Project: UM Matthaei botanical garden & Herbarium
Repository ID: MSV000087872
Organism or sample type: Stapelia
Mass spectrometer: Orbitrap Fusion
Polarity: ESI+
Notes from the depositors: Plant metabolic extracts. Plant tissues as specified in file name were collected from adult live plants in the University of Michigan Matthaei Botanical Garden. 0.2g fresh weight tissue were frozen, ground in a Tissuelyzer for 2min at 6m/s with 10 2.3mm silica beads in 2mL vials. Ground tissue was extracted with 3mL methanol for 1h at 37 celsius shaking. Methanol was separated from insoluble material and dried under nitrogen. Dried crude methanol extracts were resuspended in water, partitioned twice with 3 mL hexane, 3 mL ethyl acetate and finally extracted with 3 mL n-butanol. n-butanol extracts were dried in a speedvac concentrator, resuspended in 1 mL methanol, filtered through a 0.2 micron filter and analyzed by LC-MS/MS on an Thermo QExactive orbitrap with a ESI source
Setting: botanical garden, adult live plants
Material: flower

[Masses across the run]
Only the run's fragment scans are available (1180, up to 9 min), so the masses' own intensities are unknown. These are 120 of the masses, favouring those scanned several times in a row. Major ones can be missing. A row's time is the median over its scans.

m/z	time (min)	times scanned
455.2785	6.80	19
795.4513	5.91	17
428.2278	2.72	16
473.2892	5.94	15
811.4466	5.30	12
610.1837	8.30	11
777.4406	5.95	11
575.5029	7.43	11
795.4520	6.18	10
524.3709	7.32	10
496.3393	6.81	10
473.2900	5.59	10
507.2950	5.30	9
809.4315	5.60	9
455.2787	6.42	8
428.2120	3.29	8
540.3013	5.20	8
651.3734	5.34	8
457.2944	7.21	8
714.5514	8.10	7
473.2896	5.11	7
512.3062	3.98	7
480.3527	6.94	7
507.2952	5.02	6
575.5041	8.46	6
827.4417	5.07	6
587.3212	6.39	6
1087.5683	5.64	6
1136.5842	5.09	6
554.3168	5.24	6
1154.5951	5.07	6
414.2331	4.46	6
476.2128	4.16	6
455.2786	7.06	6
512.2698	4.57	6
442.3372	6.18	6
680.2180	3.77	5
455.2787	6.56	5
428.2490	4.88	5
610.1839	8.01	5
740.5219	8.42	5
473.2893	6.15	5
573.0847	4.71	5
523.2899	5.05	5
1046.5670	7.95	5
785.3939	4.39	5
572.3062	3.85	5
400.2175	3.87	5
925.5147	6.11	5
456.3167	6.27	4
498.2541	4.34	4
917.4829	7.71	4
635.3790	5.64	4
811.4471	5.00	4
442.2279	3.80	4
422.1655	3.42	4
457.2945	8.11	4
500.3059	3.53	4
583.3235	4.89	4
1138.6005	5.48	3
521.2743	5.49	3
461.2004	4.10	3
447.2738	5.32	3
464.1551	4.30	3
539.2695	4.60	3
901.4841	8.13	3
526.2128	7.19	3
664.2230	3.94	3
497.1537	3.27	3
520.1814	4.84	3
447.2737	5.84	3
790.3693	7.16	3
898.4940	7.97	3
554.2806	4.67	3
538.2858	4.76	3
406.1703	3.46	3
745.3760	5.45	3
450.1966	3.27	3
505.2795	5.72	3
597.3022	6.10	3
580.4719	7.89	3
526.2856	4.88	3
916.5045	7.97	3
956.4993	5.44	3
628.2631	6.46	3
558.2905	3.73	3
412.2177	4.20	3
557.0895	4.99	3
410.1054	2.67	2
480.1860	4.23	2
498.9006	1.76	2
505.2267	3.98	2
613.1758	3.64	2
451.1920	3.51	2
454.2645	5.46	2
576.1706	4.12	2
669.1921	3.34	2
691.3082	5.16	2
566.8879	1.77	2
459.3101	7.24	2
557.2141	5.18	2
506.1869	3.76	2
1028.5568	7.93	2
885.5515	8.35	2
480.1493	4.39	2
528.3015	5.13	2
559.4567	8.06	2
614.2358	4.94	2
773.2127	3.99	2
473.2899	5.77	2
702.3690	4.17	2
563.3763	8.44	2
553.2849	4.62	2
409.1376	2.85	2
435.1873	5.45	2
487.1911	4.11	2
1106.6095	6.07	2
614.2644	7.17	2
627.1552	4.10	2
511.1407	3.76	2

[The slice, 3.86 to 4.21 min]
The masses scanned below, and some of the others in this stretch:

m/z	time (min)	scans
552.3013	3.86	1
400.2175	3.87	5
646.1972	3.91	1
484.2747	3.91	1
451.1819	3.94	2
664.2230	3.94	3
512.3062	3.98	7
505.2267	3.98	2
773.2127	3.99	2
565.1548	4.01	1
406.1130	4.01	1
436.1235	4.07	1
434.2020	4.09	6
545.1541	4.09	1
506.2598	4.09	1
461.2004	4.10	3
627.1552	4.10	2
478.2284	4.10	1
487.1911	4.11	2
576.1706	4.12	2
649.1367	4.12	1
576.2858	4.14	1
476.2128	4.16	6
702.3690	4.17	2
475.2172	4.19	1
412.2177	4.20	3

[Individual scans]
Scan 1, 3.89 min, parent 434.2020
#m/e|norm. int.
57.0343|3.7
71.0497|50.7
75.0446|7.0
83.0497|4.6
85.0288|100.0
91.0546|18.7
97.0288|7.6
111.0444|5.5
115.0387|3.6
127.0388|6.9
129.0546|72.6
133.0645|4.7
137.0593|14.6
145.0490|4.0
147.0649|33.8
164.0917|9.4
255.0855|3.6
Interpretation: Ion C19H32NO10+, likely [M+NH4]+ of C19H28O10; structure open.
Peaks:
  164.0917 C6H14NO4+
  147.0649 C6H11O4+
  137.0593 C8H9O2+
  133.0645 C9H9O+
  129.0546 C6H9O3+
  127.0388 C6H7O3+
  111.0444 C6H7O2+
  97.0288 C5H5O2+
  91.0546 C7H7+
  85.0288 C4H5O2+
  83.0497 C5H7O+
  75.0446 C3H7O2+
  71.0497 C4H7O+
Candidates for C19H28O10 [M+NH4]+, with the chance of each:
  hydrangeifolin I, CC1OC(OCC2OC(OCc3ccccc3)C(O)C(O)C2O)C(O)C(O)C1O, p=0.15
  CC1OC(OC2C(OCc3ccccc3)OC(CO)C(O)C2O)C(O)C(O)C1O, p=0.12
  none of these, p=0.73

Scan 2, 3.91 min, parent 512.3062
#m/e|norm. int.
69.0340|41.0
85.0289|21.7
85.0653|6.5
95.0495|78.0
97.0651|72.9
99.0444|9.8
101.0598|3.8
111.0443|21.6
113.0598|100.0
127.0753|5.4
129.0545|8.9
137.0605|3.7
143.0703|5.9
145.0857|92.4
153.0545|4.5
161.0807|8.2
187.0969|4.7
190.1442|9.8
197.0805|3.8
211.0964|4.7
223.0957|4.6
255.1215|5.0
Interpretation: Ion C23H46NO11+, likely [M+NH4]+ of C23H42O11; structure open. Class: Organooxygen compounds.
Peaks:
  223.0957 C12H15O4+
  211.0964 C11H15O4+
  190.1442 C9H20NO3+
  187.0969 C9H15O4+
  161.0807 C7H13O4+
  153.0545 C8H9O3+
  145.0857 C7H13O3+
  143.0703 C7H11O3+
  129.0545 C6H9O3+
  127.0753 C7H11O2+
  113.0598 C6H9O2+
  111.0443 C6H7O2+
  99.0444 C5H7O2+
  97.0651 C6H9O+
  95.0495 C6H7O+
  85.0653 C5H9O+
  85.0289 C4H5O2+
  69.0340 C4H5O+

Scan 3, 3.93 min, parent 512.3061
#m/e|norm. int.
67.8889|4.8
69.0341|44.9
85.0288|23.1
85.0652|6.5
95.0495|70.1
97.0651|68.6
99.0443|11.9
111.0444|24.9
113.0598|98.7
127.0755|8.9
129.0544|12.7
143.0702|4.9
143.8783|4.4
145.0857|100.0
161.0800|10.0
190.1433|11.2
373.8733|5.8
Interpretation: Ion C23H46NO11+, likely [M+NH4]+ of C23H42O11; structure open.
Peaks:
  190.1433 C9H20NO3+
  161.0800 C7H13O4+
  145.0857 C7H13O3+
  143.0702 C7H11O3+
  129.0544 C6H9O3+
  127.0755 C7H11O2+
  113.0598 C6H9O2+
  111.0444 C6H7O2+
  99.0443 C5H7O2+
  97.0651 C6H9O+
  95.0495 C6H7O+
  85.0652 C5H9O+
  85.0288 C4H5O2+
  69.0341 C4H5O+

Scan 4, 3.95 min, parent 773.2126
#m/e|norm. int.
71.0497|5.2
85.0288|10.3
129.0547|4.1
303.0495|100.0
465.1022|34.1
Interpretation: Ion C33H41O21+, likely [M+H]+ of C33H40O21; structure open.
Peaks:
  465.1022 C21H21O12+
  303.0495 C15H11O7+
  129.0547 C6H9O3+
  85.0288 C4H5O2+
  71.0497 C4H7O+
Candidates for C33H40O21 [M+H]+, with the chance of each:
  CC1OC(OC2C(Oc3c(-c4ccc(O)c(O)c4)oc4cc(OC5OC(CO)C(O)C(O)C5O)cc(O)c4c3=O)OC(CO)C(O)C2O)C(O)C(O)C1O, p=0.08
  CC1OC(OCC2OC(Oc3c(-c4ccc(O)cc4)oc4cc(O)c(OC5OC(CO)C(O)C(O)C5O)c(O)c4c3=O)C(O)C(O)C2O)C(O)C(O)C1O, p=0.04
  CC1OC(OCC2OC(Oc3cc(O)c4c(=O)c(OC5OC(CO)C(O)C(O)C5O)c(-c5ccc(O)c(O)c5)oc4c3)C(O)C(O)C2O)C(O)C(O)C1O, p=0.03
  none of these, p=0.85

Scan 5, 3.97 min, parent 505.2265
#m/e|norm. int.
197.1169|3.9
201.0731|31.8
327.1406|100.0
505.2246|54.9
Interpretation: Formula candidates: C27H37O7S+, score 0.09.

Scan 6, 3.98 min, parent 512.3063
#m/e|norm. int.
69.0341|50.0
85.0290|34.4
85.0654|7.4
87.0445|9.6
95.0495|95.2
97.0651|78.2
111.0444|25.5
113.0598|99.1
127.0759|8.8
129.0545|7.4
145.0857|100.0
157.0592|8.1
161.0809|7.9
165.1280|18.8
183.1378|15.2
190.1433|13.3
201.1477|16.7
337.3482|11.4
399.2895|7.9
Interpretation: Ion C23H46NO11+, likely [M+NH4]+ of C23H42O11; structure open. Class: Organooxygen compounds.
Peaks:
  190.1433 C9H20NO3+
  183.1378 C11H19O2+
  165.1280 C11H17O+
  161.0809 C7H13O4+
  145.0857 C7H13O3+
  129.0545 C6H9O3+
  127.0759 C7H11O2+
  113.0598 C6H9O2+
  111.0444 C6H7O2+
  97.0651 C6H9O+
  95.0495 C6H7O+
  87.0445 C4H7O2+
  85.0654 C5H9O+
  85.0290 C4H5O2+
  69.0341 C4H5O+

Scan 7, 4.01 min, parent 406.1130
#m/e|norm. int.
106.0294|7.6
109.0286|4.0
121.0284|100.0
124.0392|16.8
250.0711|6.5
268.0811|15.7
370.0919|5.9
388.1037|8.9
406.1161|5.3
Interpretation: Ion formula C19H20NO9+; adduct and structure open.
Peaks:
  406.1161 C19H20NO9+ (precursor)
  388.1037 C19H18NO8+ (H2O lost)
  370.0919 C19H16NO7+ (2 H2O lost)
  268.0811 C12H14NO6+
  250.0711 C12H12NO5+
  124.0392 C6H6NO2+
  121.0284 C7H5O2+
  109.0286 C6H5O2+
  106.0294 C6H4NO+

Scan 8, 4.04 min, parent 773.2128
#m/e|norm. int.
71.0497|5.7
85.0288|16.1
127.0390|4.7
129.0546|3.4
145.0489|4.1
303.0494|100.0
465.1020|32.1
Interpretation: Ion C33H41O21+, likely [M+H]+ of C33H40O21; structure open.
Peaks:
  465.1020 C21H21O12+
  303.0494 C15H11O7+
  145.0489 C6H9O4+
  127.0390 C6H7O3+
  85.0288 C4H5O2+
  71.0497 C4H7O+
Candidates for C33H40O21 [M+H]+, with the chance of each:
  CC1OC(OC2C(Oc3c(-c4ccc(O)c(O)c4)oc4cc(OC5OC(CO)C(O)C(O)C5O)cc(O)c4c3=O)OC(CO)C(O)C2O)C(O)C(O)C1O, p=0.08
  CC1OC(OCC2OC(Oc3c(-c4ccc(O)cc4)oc4cc(O)c(OC5OC(CO)C(O)C(O)C5O)c(O)c4c3=O)C(O)C(O)C2O)C(O)C(O)C1O, p=0.04
  CC1OC(OCC2OC(Oc3cc(O)c4c(=O)c(OC5OC(CO)C(O)C(O)C5O)c(-c5ccc(O)c(O)c5)oc4c3)C(O)C(O)C2O)C(O)C(O)C1O, p=0.03
  none of these, p=0.85

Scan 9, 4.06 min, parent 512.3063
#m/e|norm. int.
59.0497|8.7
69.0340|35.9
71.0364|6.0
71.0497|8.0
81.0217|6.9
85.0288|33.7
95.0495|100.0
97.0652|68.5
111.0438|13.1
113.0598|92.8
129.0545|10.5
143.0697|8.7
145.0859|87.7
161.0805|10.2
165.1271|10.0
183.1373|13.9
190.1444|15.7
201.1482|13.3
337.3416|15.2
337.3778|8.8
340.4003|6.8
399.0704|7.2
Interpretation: Ion C23H46NO11+, likely [M+NH4]+ of C23H42O11; structure open. Class: Organooxygen compounds.
Peaks:
  201.1482 C11H21O3+
  190.1444 C9H20NO3+
  183.1373 C11H19O2+
  165.1271 C11H17O+
  161.0805 C7H13O4+
  145.0859 C7H13O3+
  143.0697 C7H11O3+
  129.0545 C6H9O3+
  113.0598 C6H9O2+
  111.0438 C6H7O2+
  97.0652 C6H9O+
  95.0495 C6H7O+
  85.0288 C4H5O2+
  71.0497 C4H7O+
  69.0340 C4H5O+
  59.0497 C3H7O+

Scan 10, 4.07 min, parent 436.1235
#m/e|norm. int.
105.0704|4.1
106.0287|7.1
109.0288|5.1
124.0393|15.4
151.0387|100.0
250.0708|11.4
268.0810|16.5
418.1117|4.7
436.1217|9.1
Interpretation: Ion formula C20H22NO10+; adduct and structure open.
Peaks:
  436.1217 C20H22NO10+ (precursor)
  418.1117 C20H20NO9+ (H2O lost)
  268.0810 C12H14NO6+
  250.0708 C12H12NO5+
  151.0387 C8H7O3+
  124.0393 C6H6NO2+
  109.0288 C6H5O2+
  106.0287 C6H4NO+
  105.0704 C8H9+

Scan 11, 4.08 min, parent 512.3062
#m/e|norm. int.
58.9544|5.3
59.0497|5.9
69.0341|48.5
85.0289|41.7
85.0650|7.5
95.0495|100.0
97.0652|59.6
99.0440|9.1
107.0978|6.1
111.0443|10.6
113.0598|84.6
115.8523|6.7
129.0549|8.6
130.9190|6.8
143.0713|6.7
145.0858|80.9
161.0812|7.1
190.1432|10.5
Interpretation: Ion C23H46NO11+, likely [M+NH4]+ of C23H42O11; structure open.
Peaks:
  190.1432 C9H20NO3+
  161.0812 C7H13O4+
  145.0858 C7H13O3+
  143.0713 C7H11O3+
  129.0549 C6H9O3+
  113.0598 C6H9O2+
  111.0443 C6H7O2+
  99.0440 C5H7O2+
  97.0652 C6H9O+
  95.0495 C6H7O+
  85.0650 C5H9O+
  85.0289 C4H5O2+
  69.0341 C4H5O+
  59.0497 C3H7O+

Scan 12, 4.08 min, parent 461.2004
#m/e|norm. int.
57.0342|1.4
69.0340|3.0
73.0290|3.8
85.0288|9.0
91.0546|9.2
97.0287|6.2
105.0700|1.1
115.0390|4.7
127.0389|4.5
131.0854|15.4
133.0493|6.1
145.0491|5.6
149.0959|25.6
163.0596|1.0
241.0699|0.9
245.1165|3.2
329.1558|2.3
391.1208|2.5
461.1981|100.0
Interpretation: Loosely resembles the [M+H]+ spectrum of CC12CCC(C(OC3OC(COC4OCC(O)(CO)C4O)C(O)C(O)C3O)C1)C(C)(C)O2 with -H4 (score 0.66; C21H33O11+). Formula candidates: C19H34NaO11+, score 0.23; C25H33O6S+, score 0.12. By mass alone: 131.0854 C10H11+, 115.0390 C5H7O3+, 97.0287 C5H5O2+, 91.0546 C7H7+, 85.0288 C4H5O2+, 73.0290 C3H5O2+, 69.0340 C4H5O+, 57.0342 C3H5O+.

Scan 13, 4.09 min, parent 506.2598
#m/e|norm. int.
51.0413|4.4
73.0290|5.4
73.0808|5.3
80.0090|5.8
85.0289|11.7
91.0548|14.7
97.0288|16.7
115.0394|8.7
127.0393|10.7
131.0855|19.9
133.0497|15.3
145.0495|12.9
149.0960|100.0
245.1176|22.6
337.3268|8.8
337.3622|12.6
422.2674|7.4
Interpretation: Ion C23H40NO11+, likely [M+NH4]+ of C23H36O11; structure open. A better scan would help confirm this.
Peaks:
  245.1176 C15H17O3+
  149.0960 C10H13O+
  145.0495 C6H9O4+
  133.0497 C5H9O4+
  131.0855 C10H11+
  127.0393 C6H7O3+
  115.0394 C5H7O3+
  97.0288 C5H5O2+
  91.0548 C7H7+
  85.0289 C4H5O2+
  73.0290 C3H5O2+

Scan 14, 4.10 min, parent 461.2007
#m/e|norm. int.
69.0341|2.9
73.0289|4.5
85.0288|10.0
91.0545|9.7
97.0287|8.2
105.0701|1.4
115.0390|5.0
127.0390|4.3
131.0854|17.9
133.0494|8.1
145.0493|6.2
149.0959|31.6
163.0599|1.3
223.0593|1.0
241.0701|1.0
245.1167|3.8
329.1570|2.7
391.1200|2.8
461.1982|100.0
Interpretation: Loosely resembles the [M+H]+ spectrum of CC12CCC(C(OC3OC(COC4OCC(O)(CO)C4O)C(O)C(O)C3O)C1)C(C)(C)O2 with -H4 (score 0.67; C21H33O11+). Formula candidates: C21H33O11+, score 0.84. The first would be C21H32O11 as [M+H]+. Assuming C21H33O11+: assigned product ions: 245.1167 C15H17O3+, 163.0599 C6H11O5+, 149.0959 C10H13O+, 145.0493 C6H9O4+, 133.0494 C5H9O4+, 131.0854 C10H11+, 127.0390 C6H7O3+, 115.0390 C5H7O3+, 105.0701 C8H9+, 97.0287 C5H5O2+, 91.0545 C7H7+, 85.0288 C4H5O2+, 73.0289 C3H5O2+, 69.0341 C4H5O+.

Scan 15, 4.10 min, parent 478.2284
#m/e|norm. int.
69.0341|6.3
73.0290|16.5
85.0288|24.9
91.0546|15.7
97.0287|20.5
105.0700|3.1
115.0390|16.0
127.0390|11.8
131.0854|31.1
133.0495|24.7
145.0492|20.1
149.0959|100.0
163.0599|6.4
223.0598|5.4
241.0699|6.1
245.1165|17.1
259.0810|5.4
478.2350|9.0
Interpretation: Tentatively CC(CCc1ccc(O)cc1)OC1OC(COC2OCC(O)(CO)C2O)C(O)C(O)C1O or a related isomer (C21H32O11, [M+NH4]+).
Peaks:
  259.0810 C11H15O7+
  245.1165 C15H17O3+
  241.0699 C11H13O6+
  223.0598 C11H11O5+
  163.0599 C6H11O5+
  149.0959 C10H13O+
  145.0492 C6H9O4+
  133.0495 C5H9O4+
  131.0854 C10H11+
  127.0390 C6H7O3+
  115.0390 C5H7O3+
  97.0287 C5H5O2+
  91.0546 C7H7+
  85.0288 C4H5O2+
  73.0290 C3H5O2+
  69.0341 C4H5O+

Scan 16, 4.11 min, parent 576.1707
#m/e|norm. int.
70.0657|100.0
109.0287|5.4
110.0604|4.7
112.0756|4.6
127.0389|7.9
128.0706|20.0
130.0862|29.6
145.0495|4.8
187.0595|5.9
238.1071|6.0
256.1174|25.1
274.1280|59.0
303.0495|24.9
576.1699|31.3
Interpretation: Tentative composition C27H30NO13+. Class: Flavonoids.
Peaks:
  576.1699 C27H30NO13+ (precursor)
  303.0495 C15H11O7+
  274.1280 C12H20NO6+
  256.1174 C12H18NO5+
  238.1071 C12H16NO4+
  187.0595 C8H11O5+
  145.0495 C6H9O4+
  130.0862 C6H12NO2+
  128.0706 C6H10NO2+
  127.0389 C6H7O3+
  112.0756 C6H10NO+
  110.0604 C6H8NO+
  109.0287 C6H5O2+
  70.0657 C4H8N+

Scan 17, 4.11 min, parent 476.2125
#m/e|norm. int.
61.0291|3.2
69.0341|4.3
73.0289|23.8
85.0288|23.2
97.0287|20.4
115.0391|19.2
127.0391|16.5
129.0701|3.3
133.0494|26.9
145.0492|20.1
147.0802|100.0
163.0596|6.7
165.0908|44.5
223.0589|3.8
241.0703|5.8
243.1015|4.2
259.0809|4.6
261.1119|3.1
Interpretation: Tentatively Gein, C=CCc1ccc(OC2OC(COC3OCC(O)C(O)C3O)C(O)C(O)C2O)c(OC)c1 or a related isomer (C21H30O11, [M+NH4]+).
Peaks:
  259.0809 C11H15O7+
  243.1015 C15H15O3+
  241.0703 C11H13O6+
  165.0908 C10H13O2+
  163.0596 C6H11O5+
  147.0802 C10H11O+
  145.0492 C6H9O4+
  133.0494 C5H9O4+
  127.0391 C6H7O3+
  115.0391 C5H7O3+
  97.0287 C5H5O2+
  85.0288 C4H5O2+
  73.0289 C3H5O2+
  69.0341 C4H5O+
Candidates for C21H30O11 [M+NH4]+, with the chance of each:
  Gein, C=CCc1ccc(OC2OC(COC3OCC(O)C(O)C3O)C(O)C(O)C2O)c(OC)c1, p=0.44
  none of these, p=0.56

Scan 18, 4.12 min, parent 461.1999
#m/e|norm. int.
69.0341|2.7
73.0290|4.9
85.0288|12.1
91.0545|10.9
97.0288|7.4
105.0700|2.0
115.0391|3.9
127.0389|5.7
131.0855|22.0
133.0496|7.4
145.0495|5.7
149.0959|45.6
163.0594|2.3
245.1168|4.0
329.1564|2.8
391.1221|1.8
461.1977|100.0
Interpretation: Comes out with scan 15, and together they fit one molecule, C21H32O11, as [M+NH4]+ there and [M+H]+ here. Going by this scan only: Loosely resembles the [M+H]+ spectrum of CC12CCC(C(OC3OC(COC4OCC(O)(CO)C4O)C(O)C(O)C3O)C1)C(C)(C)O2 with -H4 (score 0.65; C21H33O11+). Formula candidates: C19H34NaO11+, score 0.57; C25H33O6S+, score 0.21; C21H33O11+, score 0.16. The first would be C19H34O11 as [M+Na]+. Assuming C19H34NaO11+: assigned product ions: 329.1564 C14H26NaO7+, 245.1168 C15H17O3+, 163.0594 C6H11O5+, 149.0959 C10H13O+, 145.0495 C6H9O4+, 133.0496 C5H9O4+, 131.0855 C10H11+, 127.0389 C6H7O3+, 115.0391 C5H7O3+, 105.0700 C8H9+, 97.0288 C5H5O2+, 91.0545 C7H7+, 85.0288 C4H5O2+, 73.0290 C3H5O2+, 69.0341 C4H5O+.

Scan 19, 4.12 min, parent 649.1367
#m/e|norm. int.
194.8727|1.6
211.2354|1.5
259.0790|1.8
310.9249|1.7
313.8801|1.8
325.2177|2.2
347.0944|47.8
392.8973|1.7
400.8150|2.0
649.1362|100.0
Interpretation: Ion formula C27H30NaO17+; adduct and structure open.
Peaks:
  649.1362 C27H30NaO17+ (precursor)
  347.0944 C12H20NaO10+
Candidates for C27H30O17 [M+Na]+, with the chance of each:
  Hypoletin 8-gentiobioside, O=c1cc(-c2ccc(O)c(O)c2)oc2c(OC3OC(COC4OC(CO)C(O)C(O)C4O)C(O)C(O)C3O)c(O)cc(O)c12, p=0.08
  O=c1cc(-c2ccc(O)c(O)c2)oc2cc(OC3OC(COC4OC(CO)C(O)C(O)C4O)C(O)C(O)C3O)c(O)c(O)c12, p=0.04
  O=c1cc(-c2cc(O)c(O)c(OC3OC(COC4OC(CO)C(O)C(O)C4O)C(O)C(O)C3O)c2)oc2cc(O)cc(O)c12, p=0.04
  none of these, p=0.84

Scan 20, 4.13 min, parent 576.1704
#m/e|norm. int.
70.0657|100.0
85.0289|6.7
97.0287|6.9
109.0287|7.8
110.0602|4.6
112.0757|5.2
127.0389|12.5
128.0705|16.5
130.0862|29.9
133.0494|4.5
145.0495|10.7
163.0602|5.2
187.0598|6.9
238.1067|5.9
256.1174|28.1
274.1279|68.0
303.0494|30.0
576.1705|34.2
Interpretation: Tentative composition C27H30NO13+.
Peaks:
  576.1705 C27H30NO13+ (precursor)
  303.0494 C15H11O7+
  274.1279 C12H20NO6+
  256.1174 C12H18NO5+
  238.1067 C12H16NO4+
  187.0598 C8H11O5+
  163.0602 C6H11O5+
  145.0495 C6H9O4+
  133.0494 C5H9O4+
  130.0862 C6H12NO2+
  128.0705 C6H10NO2+
  127.0389 C6H7O3+
  112.0757 C6H10NO+
  110.0602 C6H8NO+
  109.0287 C6H5O2+
  97.0287 C5H5O2+
  85.0289 C4H5O2+
  70.0657 C4H8N+

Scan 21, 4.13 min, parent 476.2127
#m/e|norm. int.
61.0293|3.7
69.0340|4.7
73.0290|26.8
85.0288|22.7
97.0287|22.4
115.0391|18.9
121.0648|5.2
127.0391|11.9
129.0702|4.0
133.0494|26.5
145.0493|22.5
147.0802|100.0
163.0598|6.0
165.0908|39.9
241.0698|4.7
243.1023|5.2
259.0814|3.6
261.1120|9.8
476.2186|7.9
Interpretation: Tentatively Gein, C=CCc1ccc(OC2OC(COC3OCC(O)C(O)C3O)C(O)C(O)C2O)c(OC)c1 or a related isomer (C21H30O11, [M+NH4]+). Class: Organooxygen compounds.
Peaks:
  476.2186 C21H34NO11+ (precursor)
  261.1120 C15H17O4+
  243.1023 C15H15O3+
  241.0698 C11H13O6+
  165.0908 C10H13O2+
  163.0598 C6H11O5+
  147.0802 C10H11O+
  145.0493 C6H9O4+
  133.0494 C5H9O4+
  127.0391 C6H7O3+
  121.0648 C8H9O+
  115.0391 C5H7O3+
  97.0287 C5H5O2+
  85.0288 C4H5O2+
  73.0290 C3H5O2+
  69.0340 C4H5O+
Candidates for C21H30O11 [M+NH4]+, with the chance of each:
  Gein, C=CCc1ccc(OC2OC(COC3OCC(O)C(O)C3O)C(O)C(O)C2O)c(OC)c1, p=0.44
  none of these, p=0.56

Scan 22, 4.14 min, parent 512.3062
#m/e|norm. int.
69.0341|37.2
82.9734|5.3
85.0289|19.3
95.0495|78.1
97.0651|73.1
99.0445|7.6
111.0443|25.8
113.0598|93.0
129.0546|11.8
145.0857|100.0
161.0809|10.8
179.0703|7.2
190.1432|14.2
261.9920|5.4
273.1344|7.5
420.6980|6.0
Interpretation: Ion C23H46NO11+, likely [M+NH4]+ of C23H42O11; structure open. Class: Organooxygen compounds.
Peaks:
  273.1344 C13H21O6+
  190.1432 C9H20NO3+
  179.0703 C10H11O3+
  161.0809 C7H13O4+
  145.0857 C7H13O3+
  129.0546 C6H9O3+
  113.0598 C6H9O2+
  111.0443 C6H7O2+
  99.0445 C5H7O2+
  97.0651 C6H9O+
  95.0495 C6H7O+
  85.0289 C4H5O2+
  69.0341 C4H5O+

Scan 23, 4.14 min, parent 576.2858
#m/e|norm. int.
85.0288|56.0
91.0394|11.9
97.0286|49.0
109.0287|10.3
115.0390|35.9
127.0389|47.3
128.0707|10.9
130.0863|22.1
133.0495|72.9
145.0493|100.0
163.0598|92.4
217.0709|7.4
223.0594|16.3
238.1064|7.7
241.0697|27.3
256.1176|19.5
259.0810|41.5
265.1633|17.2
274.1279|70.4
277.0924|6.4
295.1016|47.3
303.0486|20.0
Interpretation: Ion formula C23H46NO15+; adduct and structure open.
Peaks:
  295.1016 C11H19O9+
  277.0924 C11H17O8+
  274.1279 C12H20NO6+
  259.0810 C11H15O7+
  256.1176 C12H18NO5+
  241.0697 C11H13O6+
  223.0594 C11H11O5+
  217.0709 C9H13O6+
  163.0598 C6H11O5+
  145.0493 C6H9O4+
  133.0495 C5H9O4+
  127.0389 C6H7O3+
  115.0390 C5H7O3+
  109.0287 C6H5O2+
  97.0286 C5H5O2+
  91.0394 C3H7O3+
  85.0288 C4H5O2+

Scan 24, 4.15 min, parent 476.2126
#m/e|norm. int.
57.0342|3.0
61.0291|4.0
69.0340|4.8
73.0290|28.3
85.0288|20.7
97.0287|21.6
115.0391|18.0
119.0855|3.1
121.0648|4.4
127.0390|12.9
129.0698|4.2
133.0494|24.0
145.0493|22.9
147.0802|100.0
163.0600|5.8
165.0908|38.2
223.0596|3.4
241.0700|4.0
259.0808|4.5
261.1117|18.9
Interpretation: Tentatively Gein, C=CCc1ccc(OC2OC(COC3OCC(O)C(O)C3O)C(O)C(O)C2O)c(OC)c1 or a related isomer (C21H30O11, [M+NH4]+).
Peaks:
  261.1117 C15H17O4+
  259.0808 C11H15O7+
  241.0700 C11H13O6+
  165.0908 C10H13O2+
  163.0600 C6H11O5+
  147.0802 C10H11O+
  145.0493 C6H9O4+
  133.0494 C5H9O4+
  129.0698 C10H9+
  127.0390 C6H7O3+
  121.0648 C8H9O+
  115.0391 C5H7O3+
  97.0287 C5H5O2+
  85.0288 C4H5O2+
  73.0290 C3H5O2+
  69.0340 C4H5O+
Candidates for C21H30O11 [M+NH4]+, with the chance of each:
  Gein, C=CCc1ccc(OC2OC(COC3OCC(O)C(O)C3O)C(O)C(O)C2O)c(OC)c1, p=0.44
  none of these, p=0.56

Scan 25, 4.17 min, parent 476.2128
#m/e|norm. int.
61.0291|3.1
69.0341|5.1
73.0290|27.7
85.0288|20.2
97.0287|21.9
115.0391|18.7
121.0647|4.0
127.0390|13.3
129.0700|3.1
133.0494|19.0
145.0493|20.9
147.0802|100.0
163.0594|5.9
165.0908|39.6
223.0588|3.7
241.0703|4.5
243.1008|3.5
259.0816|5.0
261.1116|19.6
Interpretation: Tentatively Gein, C=CCc1ccc(OC2OC(COC3OCC(O)C(O)C3O)C(O)C(O)C2O)c(OC)c1 or a related isomer (C21H30O11, [M+NH4]+).
Peaks:
  261.1116 C15H17O4+
  259.0816 C11H15O7+
  241.0703 C11H13O6+
  165.0908 C10H13O2+
  163.0594 C6H11O5+
  147.0802 C10H11O+
  145.0493 C6H9O4+
  133.0494 C5H9O4+
  127.0390 C6H7O3+
  115.0391 C5H7O3+
  97.0287 C5H5O2+
  85.0288 C4H5O2+
  73.0290 C3H5O2+
  69.0341 C4H5O+
Candidates for C21H30O11 [M+NH4]+, with the chance of each:
  Gein, C=CCc1ccc(OC2OC(COC3OCC(O)C(O)C3O)C(O)C(O)C2O)c(OC)c1, p=0.44
  none of these, p=0.56

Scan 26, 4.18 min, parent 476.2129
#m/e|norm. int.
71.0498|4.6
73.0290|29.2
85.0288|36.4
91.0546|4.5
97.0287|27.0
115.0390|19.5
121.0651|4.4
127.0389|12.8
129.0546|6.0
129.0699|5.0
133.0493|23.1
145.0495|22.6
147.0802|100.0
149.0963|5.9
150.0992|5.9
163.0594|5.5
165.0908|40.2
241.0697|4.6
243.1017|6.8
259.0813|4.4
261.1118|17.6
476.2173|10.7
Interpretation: Tentatively Gein, C=CCc1ccc(OC2OC(COC3OCC(O)C(O)C3O)C(O)C(O)C2O)c(OC)c1 or a related isomer (C21H30O11, [M+NH4]+).
Peaks:
  476.2173 C21H34NO11+ (precursor)
  261.1118 C15H17O4+
  259.0813 C11H15O7+
  243.1017 C15H15O3+
  241.0697 C11H13O6+
  165.0908 C10H13O2+
  163.0594 C6H11O5+
  149.0963 C10H13O+
  147.0802 C10H11O+
  145.0495 C6H9O4+
  133.0493 C5H9O4+
  129.0699 C10H9+
  129.0546 C6H9O3+
  127.0389 C6H7O3+
  121.0651 C8H9O+
  115.0390 C5H7O3+
  97.0287 C5H5O2+
  91.0546 C7H7+
  85.0288 C4H5O2+
  73.0290 C3H5O2+
  71.0498 C4H7O+
Candidates for C21H30O11 [M+NH4]+, with the chance of each:
  Gein, C=CCc1ccc(OC2OC(COC3OCC(O)C(O)C3O)C(O)C(O)C2O)c(OC)c1, p=0.44
  none of these, p=0.56

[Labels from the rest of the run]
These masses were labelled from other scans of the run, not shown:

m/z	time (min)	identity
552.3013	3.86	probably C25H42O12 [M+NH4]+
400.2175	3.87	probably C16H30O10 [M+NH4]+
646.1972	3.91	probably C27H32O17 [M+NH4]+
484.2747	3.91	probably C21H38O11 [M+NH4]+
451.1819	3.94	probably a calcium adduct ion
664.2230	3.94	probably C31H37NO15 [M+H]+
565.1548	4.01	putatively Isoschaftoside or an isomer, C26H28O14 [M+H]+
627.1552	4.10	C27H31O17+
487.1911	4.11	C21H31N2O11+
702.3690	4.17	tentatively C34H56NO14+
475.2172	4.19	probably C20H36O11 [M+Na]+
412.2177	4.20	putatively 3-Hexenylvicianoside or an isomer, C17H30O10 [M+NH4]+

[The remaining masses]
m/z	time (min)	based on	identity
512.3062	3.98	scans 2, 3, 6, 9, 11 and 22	probably C23H42O11 [M+NH4]+
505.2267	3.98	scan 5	unknown
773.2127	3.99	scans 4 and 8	probably C33H40O21 [M+H]+
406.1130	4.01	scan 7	C19H20NO9+
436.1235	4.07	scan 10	C20H22NO10+
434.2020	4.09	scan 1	probably C19H28O10 [M+NH4]+
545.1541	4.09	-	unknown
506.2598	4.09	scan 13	probably C23H36O11 [M+NH4]+
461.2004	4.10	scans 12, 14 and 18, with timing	probably [M+H]+ of the molecule that gives 478.2284 (C21H32O11)
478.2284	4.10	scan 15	tentatively CC(CCc1ccc(O)cc1)OC1OC(COC2OCC(O)(CO)C2O)C(O)C(O)C1O or an isomer, C21H32O11 [M+NH4]+
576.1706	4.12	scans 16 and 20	tentatively C27H30NO13+
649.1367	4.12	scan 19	C27H30NaO17+
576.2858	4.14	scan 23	C23H46NO15+
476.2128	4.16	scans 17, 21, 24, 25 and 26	tentatively Gein or an isomer, C21H30O11 [M+NH4]+

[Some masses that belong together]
- At 4.10 min, 2 masses probably come from one molecule, tentatively CC(CCc1ccc(O)cc1)OC1OC(COC2OCC(O)(CO)C2O)C(O)C(O)C1O or an isomer (C21H32O11): 478.2284 [M+NH4]+ and 461.2004 [M+H]+.